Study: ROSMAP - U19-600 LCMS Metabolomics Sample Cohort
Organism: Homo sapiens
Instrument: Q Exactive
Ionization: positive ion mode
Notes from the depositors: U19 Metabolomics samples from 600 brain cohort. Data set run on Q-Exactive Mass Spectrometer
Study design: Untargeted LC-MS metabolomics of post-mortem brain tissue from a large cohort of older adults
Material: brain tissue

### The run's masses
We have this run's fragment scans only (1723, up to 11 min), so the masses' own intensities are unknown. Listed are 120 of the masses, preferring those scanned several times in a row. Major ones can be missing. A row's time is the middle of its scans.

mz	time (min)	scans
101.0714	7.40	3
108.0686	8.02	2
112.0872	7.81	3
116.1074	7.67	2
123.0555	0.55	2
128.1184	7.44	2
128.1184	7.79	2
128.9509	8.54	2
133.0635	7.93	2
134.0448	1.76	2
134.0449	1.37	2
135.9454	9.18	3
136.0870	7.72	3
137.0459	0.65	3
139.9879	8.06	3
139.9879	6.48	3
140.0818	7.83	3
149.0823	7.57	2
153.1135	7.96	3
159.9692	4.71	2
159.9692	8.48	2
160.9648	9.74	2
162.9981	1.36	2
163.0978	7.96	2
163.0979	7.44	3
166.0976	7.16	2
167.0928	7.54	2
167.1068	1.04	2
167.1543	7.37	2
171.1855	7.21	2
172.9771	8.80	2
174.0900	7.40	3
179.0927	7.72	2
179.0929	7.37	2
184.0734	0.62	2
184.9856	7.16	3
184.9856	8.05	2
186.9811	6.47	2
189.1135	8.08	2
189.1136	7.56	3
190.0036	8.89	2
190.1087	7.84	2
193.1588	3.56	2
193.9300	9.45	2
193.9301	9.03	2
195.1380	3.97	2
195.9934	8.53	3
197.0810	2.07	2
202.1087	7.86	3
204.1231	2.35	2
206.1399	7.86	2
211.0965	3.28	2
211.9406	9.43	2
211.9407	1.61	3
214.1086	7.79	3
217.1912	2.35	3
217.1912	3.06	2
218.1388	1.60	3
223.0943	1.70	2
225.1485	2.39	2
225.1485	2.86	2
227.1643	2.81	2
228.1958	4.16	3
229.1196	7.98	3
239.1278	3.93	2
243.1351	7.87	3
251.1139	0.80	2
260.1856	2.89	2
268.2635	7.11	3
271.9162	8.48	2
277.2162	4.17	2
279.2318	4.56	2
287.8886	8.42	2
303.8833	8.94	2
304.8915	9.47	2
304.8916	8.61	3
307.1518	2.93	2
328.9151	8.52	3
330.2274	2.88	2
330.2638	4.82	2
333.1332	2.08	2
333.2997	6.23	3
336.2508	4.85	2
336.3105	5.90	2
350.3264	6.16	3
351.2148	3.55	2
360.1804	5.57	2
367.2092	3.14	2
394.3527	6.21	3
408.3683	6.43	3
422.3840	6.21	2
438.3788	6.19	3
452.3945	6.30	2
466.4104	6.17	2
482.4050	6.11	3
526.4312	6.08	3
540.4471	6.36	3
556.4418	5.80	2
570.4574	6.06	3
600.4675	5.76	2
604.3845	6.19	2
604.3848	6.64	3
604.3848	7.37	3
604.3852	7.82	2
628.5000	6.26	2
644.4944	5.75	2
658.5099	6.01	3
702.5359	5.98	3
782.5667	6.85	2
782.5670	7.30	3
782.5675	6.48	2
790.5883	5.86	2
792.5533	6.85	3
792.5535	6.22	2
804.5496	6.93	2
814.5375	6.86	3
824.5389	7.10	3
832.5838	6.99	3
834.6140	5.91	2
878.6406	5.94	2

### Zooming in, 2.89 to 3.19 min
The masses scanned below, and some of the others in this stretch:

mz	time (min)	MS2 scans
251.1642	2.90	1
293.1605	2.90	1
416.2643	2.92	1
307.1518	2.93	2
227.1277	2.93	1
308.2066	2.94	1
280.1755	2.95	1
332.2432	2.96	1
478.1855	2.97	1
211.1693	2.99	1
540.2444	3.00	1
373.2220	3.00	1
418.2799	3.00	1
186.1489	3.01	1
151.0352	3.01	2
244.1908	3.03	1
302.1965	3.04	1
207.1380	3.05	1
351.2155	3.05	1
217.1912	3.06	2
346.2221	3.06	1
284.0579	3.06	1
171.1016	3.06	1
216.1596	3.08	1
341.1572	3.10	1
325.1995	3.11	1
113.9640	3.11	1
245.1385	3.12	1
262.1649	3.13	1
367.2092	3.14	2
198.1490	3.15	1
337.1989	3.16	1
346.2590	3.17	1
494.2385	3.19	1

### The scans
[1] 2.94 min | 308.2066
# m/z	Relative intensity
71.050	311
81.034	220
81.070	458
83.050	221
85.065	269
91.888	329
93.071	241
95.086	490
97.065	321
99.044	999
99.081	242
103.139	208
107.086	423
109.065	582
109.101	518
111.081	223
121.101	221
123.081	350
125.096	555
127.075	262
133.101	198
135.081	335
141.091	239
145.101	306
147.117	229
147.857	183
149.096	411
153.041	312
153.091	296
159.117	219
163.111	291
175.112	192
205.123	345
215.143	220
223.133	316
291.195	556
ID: Ion C14H30NO6+, likely [M+NH4]+ of C14H26O6; structure open. Confidence 0.89.
Peak assignments: m/z 223.133 C13H19O3+; m/z 205.123 C13H17O2+; m/z 175.112 C12H15O+; m/z 163.111 C11H15O+; m/z 159.117 C12H15+; m/z 153.091 C9H13O2+; m/z 153.041 C4H9O6+ loss of C10H21N; m/z 149.096 C10H13O+; m/z 147.117 C11H15+; m/z 145.101 C11H13+; m/z 141.091 C8H13O2+; m/z 135.081 C9H11O+; m/z 133.101 C10H13+; m/z 127.075 C7H11O2+; m/z 125.096 C8H13O+; m/z 123.081 C8H11O+; m/z 121.101 C9H13+; m/z 111.081 C7H11O+; m/z 109.101 C8H13+; m/z 109.065 C7H9O+; m/z 107.086 C8H11+; m/z 99.081 C6H11O+; m/z 99.044 C5H7O2+; m/z 97.065 C6H9O+; m/z 95.086 C7H11+; m/z 93.071 C7H9+; m/z 85.065 C5H9O+; m/z 83.050 C5H7O+; m/z 81.070 C6H9+; m/z 81.034 C5H5O+; m/z 71.050 C4H7O+

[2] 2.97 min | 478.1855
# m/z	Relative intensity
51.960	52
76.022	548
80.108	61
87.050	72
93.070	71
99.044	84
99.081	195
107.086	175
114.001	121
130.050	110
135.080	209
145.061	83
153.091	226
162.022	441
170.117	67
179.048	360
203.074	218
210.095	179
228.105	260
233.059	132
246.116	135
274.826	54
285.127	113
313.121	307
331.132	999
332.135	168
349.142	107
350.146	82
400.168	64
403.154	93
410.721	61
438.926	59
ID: Ion C19H32N3O9S+, likely [M+H]+ of C19H31N3O9S; structure open. Confidence 0.96.
Peak assignments: m/z 403.154 C17H27N2O7S+ loss of C2H5NO2; m/z 350.146 C14H24NO9+ loss of C5H8N2S; m/z 313.121 C14H21N2O4S+ loss of C5H11NO5; m/z 285.127 C13H21N2O3S+ loss of C6H11NO6; m/z 246.116 C11H20NO3S+; m/z 233.059 C8H13N2O4S+; m/z 228.105 C11H18NO2S+; m/z 210.095 C11H16NOS+; m/z 203.074 C9H15O3S+; m/z 179.048 C5H11N2O3S+; m/z 170.117 C9H16NO2+; m/z 153.091 C9H13O2+; m/z 145.061 C5H9N2O3+; m/z 135.080 C9H11O+; m/z 130.050 C5H8NO3+; m/z 114.001 C4H4NOS+; m/z 107.086 C8H11+; m/z 99.081 C6H11O+; m/z 99.044 C5H7O2+; m/z 93.070 C7H9+; m/z 76.022 C2H6NS+
Possible structures for C19H31N3O9S [M+H]+ (probability): CCCCCC(=O)C(CC(=O)O)SCC(NC(=O)CCC(N)C(=O)O)C(=O)NCC(=O)O (in silico) 5%; NC(CCC(=O)NC(CSC1CC(=O)OC1CCCCCO)C(=O)NCC(=O)O)C(=O)O (in silico) 4%; CCCCCC(=O)CC(SCC(NC(=O)CCC(N)C(=O)O)C(=O)NCC(=O)O)C(=O)O (in silico) 3%; other 88%

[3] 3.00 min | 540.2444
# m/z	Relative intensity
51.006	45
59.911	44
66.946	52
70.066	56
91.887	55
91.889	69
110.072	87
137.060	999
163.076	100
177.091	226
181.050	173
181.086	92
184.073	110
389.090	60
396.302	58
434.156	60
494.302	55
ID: Ion C26H38NO11+, likely [M+NH4]+ of C26H34O11; structure open. Confidence 0.72.
Peak assignments: m/z 181.086 C10H13O3+; m/z 181.050 C9H9O4+; m/z 177.091 C11H13O2+; m/z 163.076 C10H11O2+; m/z 137.060 C8H9O2+

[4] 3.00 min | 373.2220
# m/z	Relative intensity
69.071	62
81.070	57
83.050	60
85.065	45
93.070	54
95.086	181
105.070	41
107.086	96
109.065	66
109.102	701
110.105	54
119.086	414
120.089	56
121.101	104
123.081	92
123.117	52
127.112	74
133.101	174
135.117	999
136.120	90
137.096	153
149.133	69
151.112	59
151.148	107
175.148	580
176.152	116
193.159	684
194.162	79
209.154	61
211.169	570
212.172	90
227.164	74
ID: Ion C19H33O7+, likely [M+H]+ of C19H32O7; structure open. Confidence 0.98. Class: Fatty Acyls.
Peak assignments: m/z 227.164 C13H23O3+ loss of C6H10O4; m/z 211.169 C13H23O2+ loss of C6H10O5; m/z 209.154 C13H21O2+ loss of C6H12O5; m/z 193.159 C13H21O+ loss of C6H12O6; m/z 175.148 C13H19+ loss of C6H14O7; m/z 151.148 C11H19+; m/z 151.112 C10H15O+; m/z 149.133 C11H17+; m/z 137.096 C9H13O+; m/z 135.117 C10H15+; m/z 133.101 C10H13+; m/z 127.112 C8H15O+; m/z 123.117 C9H15+; m/z 123.081 C8H11O+; m/z 121.101 C9H13+; m/z 119.086 C9H11+; m/z 109.102 C8H13+; m/z 109.065 C7H9O+; m/z 107.086 C8H11+; m/z 105.070 C8H9+; m/z 95.086 C7H11+; m/z 93.070 C7H9+; m/z 85.065 C5H9O+; m/z 83.050 C5H7O+; m/z 81.070 C6H9+; m/z 69.071 C5H9+
Possible structures for C19H32O7 [M+H]+ (probability): CC1=CC(=O)CC(C)(C)C1CCC(C)OC1OC(CO)C(O)C(O)C1O 12%; other 88%

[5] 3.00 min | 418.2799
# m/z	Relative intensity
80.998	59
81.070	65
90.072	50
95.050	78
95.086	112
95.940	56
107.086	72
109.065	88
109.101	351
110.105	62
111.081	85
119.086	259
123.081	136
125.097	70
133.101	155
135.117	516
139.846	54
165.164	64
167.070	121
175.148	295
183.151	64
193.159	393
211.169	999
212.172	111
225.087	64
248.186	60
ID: Ion C21H40NO7+, likely [M+NH4]+ of C21H36O7; structure open. Confidence 0.86.
Peak assignments: m/z 248.186 C12H26NO4+ loss of C9H14O3; m/z 211.169 C13H23O2+; m/z 193.159 C13H21O+; m/z 175.148 C13H19+; m/z 167.070 C9H11O3+; m/z 165.164 C12H21+; m/z 135.117 C10H15+; m/z 133.101 C10H13+; m/z 125.097 C8H13O+; m/z 123.081 C8H11O+; m/z 119.086 C9H11+; m/z 111.081 C7H11O+; m/z 109.101 C8H13+; m/z 109.065 C7H9O+; m/z 107.086 C8H11+; m/z 95.086 C7H11+; m/z 95.050 C6H7O+; m/z 81.070 C6H9+; m/z 80.998 C4HO2+

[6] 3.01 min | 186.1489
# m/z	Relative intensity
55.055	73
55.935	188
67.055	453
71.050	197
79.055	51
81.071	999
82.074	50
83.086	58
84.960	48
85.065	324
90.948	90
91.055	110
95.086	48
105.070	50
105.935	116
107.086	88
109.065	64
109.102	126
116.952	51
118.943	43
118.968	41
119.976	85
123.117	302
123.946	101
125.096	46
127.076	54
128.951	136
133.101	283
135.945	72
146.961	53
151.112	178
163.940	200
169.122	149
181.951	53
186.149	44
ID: Ion C10H20NO2+, likely [M+NH4]+ of C10H16O2; structure open. Confidence 0.80.
Peak assignments: m/z 186.149 precursor; m/z 169.122 C10H17O2+ loss of NH3; m/z 151.112 C10H15O+ loss of H2O + NH3; m/z 133.101 C10H13+ loss of 2 H2O + NH3; m/z 127.076 C7H11O2+ loss of C3H9N; m/z 125.096 C8H13O+ loss of C2H7NO; m/z 123.117 C9H15+ loss of CH5NO2; m/z 109.102 C8H13+ loss of C2H7NO2; m/z 109.065 C7H9O+; m/z 107.086 C8H11+; m/z 105.070 C8H9+; m/z 95.086 C7H11+ loss of C3H9NO2; m/z 91.055 C7H7+; m/z 85.065 C5H9O+ loss of C5H11NO; m/z 83.086 C6H11+ loss of C4H9NO2; m/z 81.071 C6H9+ loss of C4H11NO2; m/z 79.055 C6H7+; m/z 71.050 C4H7O+ loss of C6H13NO; m/z 67.055 C5H7+ loss of C5H13NO2; m/z 55.055 C4H7+ loss of C6H13NO2

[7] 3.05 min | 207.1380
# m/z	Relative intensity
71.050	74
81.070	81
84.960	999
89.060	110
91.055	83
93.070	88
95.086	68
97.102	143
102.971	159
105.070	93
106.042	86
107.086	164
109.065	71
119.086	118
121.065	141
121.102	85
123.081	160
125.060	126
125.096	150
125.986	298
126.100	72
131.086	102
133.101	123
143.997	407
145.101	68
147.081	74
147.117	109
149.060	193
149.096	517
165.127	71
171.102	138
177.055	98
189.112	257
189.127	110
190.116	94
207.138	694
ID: Composition C13H19O2+; not identified further. Confidence 0.99.
Peak assignments: m/z 207.138 precursor; m/z 189.127 C13H17O+ loss of H2O; m/z 165.127 C11H17O+ loss of C2H2O; m/z 149.096 C10H13O+ loss of C3H6O; m/z 149.060 C9H9O2+ loss of C4H10; m/z 147.117 C11H15+ loss of C2H4O2; m/z 147.081 C10H11O+ loss of C3H8O; m/z 145.101 C11H13+ loss of C2H6O2; m/z 133.101 C10H13+ loss of C3H6O2; m/z 131.086 C10H11+ loss of C3H8O2; m/z 125.096 C8H13O+ loss of C5H6O; m/z 125.060 C7H9O2+ loss of C6H10; m/z 123.081 C8H11O+ loss of C5H8O; m/z 121.102 C9H13+ loss of C4H6O2; m/z 121.065 C8H9O+ loss of C5H10O; m/z 119.086 C9H11+ loss of C4H8O2; m/z 109.065 C7H9O+ loss of C6H10O; m/z 107.086 C8H11+ loss of C5H8O2; m/z 105.070 C8H9+ loss of C5H10O2; m/z 97.102 C7H13+ loss of C6H6O2; m/z 95.086 C7H11+ loss of C6H8O2; m/z 93.070 C7H9+ loss of C6H10O2; m/z 91.055 C7H7+ loss of C6H12O2; m/z 81.070 C6H9+ loss of C7H10O2; m/z 71.050 C4H7O+ loss of C9H12O

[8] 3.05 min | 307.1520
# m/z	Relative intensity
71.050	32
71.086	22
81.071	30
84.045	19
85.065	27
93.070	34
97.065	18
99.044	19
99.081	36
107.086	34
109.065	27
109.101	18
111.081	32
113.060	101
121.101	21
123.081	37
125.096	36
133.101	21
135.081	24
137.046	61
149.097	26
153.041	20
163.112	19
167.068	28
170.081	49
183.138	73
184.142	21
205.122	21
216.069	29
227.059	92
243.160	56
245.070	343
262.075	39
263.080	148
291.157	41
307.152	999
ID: Ion C15H24NaO5+, likely [M+Na]+ of C15H24O5; structure open.

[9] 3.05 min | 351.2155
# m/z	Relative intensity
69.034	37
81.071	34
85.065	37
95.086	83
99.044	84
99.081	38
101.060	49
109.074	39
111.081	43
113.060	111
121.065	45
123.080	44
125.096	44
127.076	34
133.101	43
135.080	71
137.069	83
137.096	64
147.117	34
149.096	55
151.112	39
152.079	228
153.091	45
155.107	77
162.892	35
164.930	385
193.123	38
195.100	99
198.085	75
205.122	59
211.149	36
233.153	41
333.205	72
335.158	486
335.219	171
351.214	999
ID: Losses from the precursor: H2O to 333.205. By mass alone: 155.107 C9H15O2+, 151.112 C10H15O+, 149.096 C10H13O+, 147.117 C11H15+, 137.096 C9H13O+, 135.080 C9H11O+, 133.101 C10H13+, 127.076 C7H11O2+, 125.096 C8H13O+, 123.080 C8H11O+, 121.065 C8H9O+, 113.060 C6H9O2+, 111.081 C7H11O+, 101.060 C5H9O2+, 99.044 C5H7O2+, 95.086 C7H11+, 85.065 C5H9O+. No confident formula. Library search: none.

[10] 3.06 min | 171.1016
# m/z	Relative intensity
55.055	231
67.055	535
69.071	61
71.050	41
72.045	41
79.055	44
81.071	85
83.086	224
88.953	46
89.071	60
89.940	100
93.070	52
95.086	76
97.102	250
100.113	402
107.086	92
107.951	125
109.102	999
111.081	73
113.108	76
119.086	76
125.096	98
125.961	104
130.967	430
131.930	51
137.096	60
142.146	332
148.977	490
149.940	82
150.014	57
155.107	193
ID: Ion C9H15O3+, likely [M+H]+ of C9H14O3; structure open. Confidence 0.80.
Peak assignments: m/z 125.096 C8H13O+ loss of CH2O2; m/z 111.081 C7H11O+ loss of C2H4O2; m/z 109.102 C8H13+ loss of CH2O3; m/z 107.086 C8H11+ loss of CH2O2 + H2O; m/z 97.102 C7H13+ loss of C2H2O3; m/z 95.086 C7H11+ loss of C2H4O3; m/z 93.070 C7H9+ loss of C2H6O3; m/z 83.086 C6H11+ loss of C3H4O3; m/z 81.071 C6H9+ loss of C3H6O3; m/z 79.055 C6H7+ loss of C3H8O3; m/z 71.050 C4H7O+ loss of C5H8O2; m/z 69.071 C5H9+ loss of C4H6O3; m/z 67.055 C5H7+ loss of C4H8O3; m/z 55.055 C4H7+ loss of C5H8O3

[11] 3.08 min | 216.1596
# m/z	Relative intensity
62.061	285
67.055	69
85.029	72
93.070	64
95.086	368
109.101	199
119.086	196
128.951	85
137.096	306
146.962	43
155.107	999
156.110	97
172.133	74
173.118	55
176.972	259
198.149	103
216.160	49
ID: Ion formula probably C11H22NO3+. Confidence 0.78.
Peak assignments: m/z 216.160 precursor; m/z 198.149 C11H20NO2+ loss of H2O; m/z 173.118 C9H17O3+ loss of C2H5N; m/z 172.133 C9H18NO2+ loss of C2H4O; m/z 155.107 C9H15O2+ loss of C2H7NO; m/z 137.096 C9H13O+; m/z 119.086 C9H11+; m/z 109.101 C8H13+ loss of C3H9NO3; m/z 95.086 C7H11+ loss of C4H11NO3; m/z 93.070 C7H9+; m/z 85.029 C4H5O2+ loss of C7H17NO; m/z 67.055 C5H7+ loss of C6H15NO3; m/z 62.061 C2H8NO+ loss of C9H14O2

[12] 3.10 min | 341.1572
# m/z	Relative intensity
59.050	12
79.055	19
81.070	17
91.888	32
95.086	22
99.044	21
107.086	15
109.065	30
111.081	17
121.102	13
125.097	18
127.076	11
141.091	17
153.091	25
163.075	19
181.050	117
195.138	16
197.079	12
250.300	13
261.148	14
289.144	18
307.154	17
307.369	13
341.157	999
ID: Tentatively the lipid MG 12:2;O3 (C15H26O7, [M+Na]+). Another ion of the same compound would help confirm this. Confidence 0.74.
Peak assignments: m/z 341.157 precursor; m/z 197.079 C8H14NaO4+ loss of C7H12O3; m/z 195.138 C12H19O2+ loss of C3H7NaO5; m/z 181.050 C9H9O4+; m/z 163.075 C10H11O2+; m/z 153.091 C9H13O2+ loss of C6H13NaO5; m/z 141.091 C8H13O2+; m/z 127.076 C7H11O2+; m/z 125.097 C8H13O+; m/z 121.102 C9H13+; m/z 111.081 C7H11O+; m/z 109.065 C7H9O+; m/z 107.086 C8H11+; m/z 99.044 C5H7O2+; m/z 95.086 C7H11+; m/z 81.070 C6H9+; m/z 79.055 C6H7+; m/z 59.050 C3H7O+

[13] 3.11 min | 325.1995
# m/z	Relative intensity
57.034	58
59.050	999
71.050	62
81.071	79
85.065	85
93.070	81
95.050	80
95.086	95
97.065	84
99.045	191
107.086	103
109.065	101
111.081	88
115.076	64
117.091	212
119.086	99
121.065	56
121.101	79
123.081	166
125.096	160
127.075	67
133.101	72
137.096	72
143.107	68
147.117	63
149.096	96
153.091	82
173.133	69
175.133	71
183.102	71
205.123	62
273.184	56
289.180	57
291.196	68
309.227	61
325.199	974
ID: Ion formula probably C16H30NaO5+. Another ion of the same compound would help confirm this. Confidence 0.63.
Peak assignments: m/z 325.199 precursor; m/z 205.123 C13H17O2+; m/z 183.102 C10H15O3+; m/z 175.133 C9H19O3+ loss of C7H11NaO2; m/z 173.133 C13H17+; m/z 153.091 C9H13O2+; m/z 149.096 C10H13O+; m/z 147.117 C11H15+; m/z 143.107 C8H15O2+ loss of C8H15NaO3; m/z 137.096 C9H13O+; m/z 133.101 C10H13+; m/z 127.075 C7H11O2+ loss of C9H19NaO3; m/z 125.096 C8H13O+; m/z 123.081 C8H11O+; m/z 121.101 C9H13+; m/z 121.065 C8H9O+; m/z 119.086 C9H11+; m/z 117.091 C6H13O2+; m/z 115.076 C6H11O2+; m/z 111.081 C7H11O+; m/z 109.065 C7H9O+; m/z 107.086 C8H11+; m/z 99.045 C5H7O2+; m/z 97.065 C6H9O+; m/z 95.086 C7H11+; m/z 95.050 C6H7O+; m/z 93.070 C7H9+; m/z 85.065 C5H9O+; m/z 81.071 C6H9+; m/z 71.050 C4H7O+; m/z 59.050 C3H7O+; m/z 57.034 C3H5O+

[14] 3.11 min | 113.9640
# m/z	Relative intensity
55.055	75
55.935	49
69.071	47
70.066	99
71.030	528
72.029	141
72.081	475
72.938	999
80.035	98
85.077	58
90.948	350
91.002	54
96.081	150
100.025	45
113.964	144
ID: Reads as iron adduct ion (FeC2H4NO+). A better scan would help confirm this. Confidence 0.95.

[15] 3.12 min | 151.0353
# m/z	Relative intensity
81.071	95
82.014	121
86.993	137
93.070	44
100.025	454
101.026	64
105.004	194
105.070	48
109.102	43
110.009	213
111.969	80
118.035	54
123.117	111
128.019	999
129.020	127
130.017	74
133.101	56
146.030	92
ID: Reads as magnesium adduct ion (MgC5H7N2O2+). Confidence 0.79.

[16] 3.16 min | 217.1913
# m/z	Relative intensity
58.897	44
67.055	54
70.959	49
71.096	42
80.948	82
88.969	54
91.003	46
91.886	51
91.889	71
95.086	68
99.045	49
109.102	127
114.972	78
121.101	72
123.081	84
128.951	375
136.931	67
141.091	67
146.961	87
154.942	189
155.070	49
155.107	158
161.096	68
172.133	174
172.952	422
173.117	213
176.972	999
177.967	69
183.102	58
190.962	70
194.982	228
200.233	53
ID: Ion formula probably C11H25N2O2+. Another ion of the same compound would help confirm this. Some main peaks are unassigned, so the spectrum may be mixed.

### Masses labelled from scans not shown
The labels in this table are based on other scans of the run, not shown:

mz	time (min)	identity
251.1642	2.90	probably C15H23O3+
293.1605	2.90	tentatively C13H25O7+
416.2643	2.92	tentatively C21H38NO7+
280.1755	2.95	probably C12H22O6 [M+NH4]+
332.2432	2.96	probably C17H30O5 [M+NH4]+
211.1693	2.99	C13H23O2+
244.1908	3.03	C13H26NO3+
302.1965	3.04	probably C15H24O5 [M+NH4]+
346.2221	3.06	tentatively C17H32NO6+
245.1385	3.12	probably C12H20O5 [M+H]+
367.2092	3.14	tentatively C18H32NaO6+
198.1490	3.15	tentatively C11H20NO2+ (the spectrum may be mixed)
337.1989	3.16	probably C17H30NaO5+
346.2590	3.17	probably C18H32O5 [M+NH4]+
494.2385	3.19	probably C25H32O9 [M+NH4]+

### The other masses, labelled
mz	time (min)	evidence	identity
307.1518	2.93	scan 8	probably C15H24O5 [M+Na]+
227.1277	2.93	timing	probably [M+H-2H2O]+ of the molecule that gives 280.1755 (C12H22O6)
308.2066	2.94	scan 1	probably C14H26O6 [M+NH4]+
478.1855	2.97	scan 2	probably C19H31N3O9S [M+H]+
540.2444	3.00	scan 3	probably C26H34O11 [M+NH4]+
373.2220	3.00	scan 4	probably C19H32O7 [M+H]+
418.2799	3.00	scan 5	probably C21H36O7 [M+NH4]+
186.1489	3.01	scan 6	probably C10H16O2 [M+NH4]+
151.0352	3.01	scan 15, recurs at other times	probably a magnesium adduct ion (perhaps background, or a peak's tail)
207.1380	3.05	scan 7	C13H19O2+
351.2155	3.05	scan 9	unassigned
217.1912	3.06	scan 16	tentatively C11H25N2O2+ (the spectrum may be mixed)
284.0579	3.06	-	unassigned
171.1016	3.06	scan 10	probably C9H14O3 [M+H]+
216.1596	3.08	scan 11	tentatively C11H22NO3+
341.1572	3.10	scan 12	tentatively MG 12:2;O3, C15H26O7 [M+Na]+
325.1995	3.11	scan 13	tentatively C16H30NaO5+
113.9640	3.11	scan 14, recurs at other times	probably an iron adduct ion (perhaps background, or a peak's tail)
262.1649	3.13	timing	probably [M+NH4]+ of the molecule that gives 245.1385 (C12H20O5)

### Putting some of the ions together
- At 2.95 min, 2 masses probably come from one molecule, C12H22O6: 280.1755 [M+NH4]+ and 227.1277 [M+H-2H2O]+.
- At 3.12 min, 2 masses probably come from one molecule, C12H20O5: 245.1385 [M+H]+ and 262.1649 [M+NH4]+.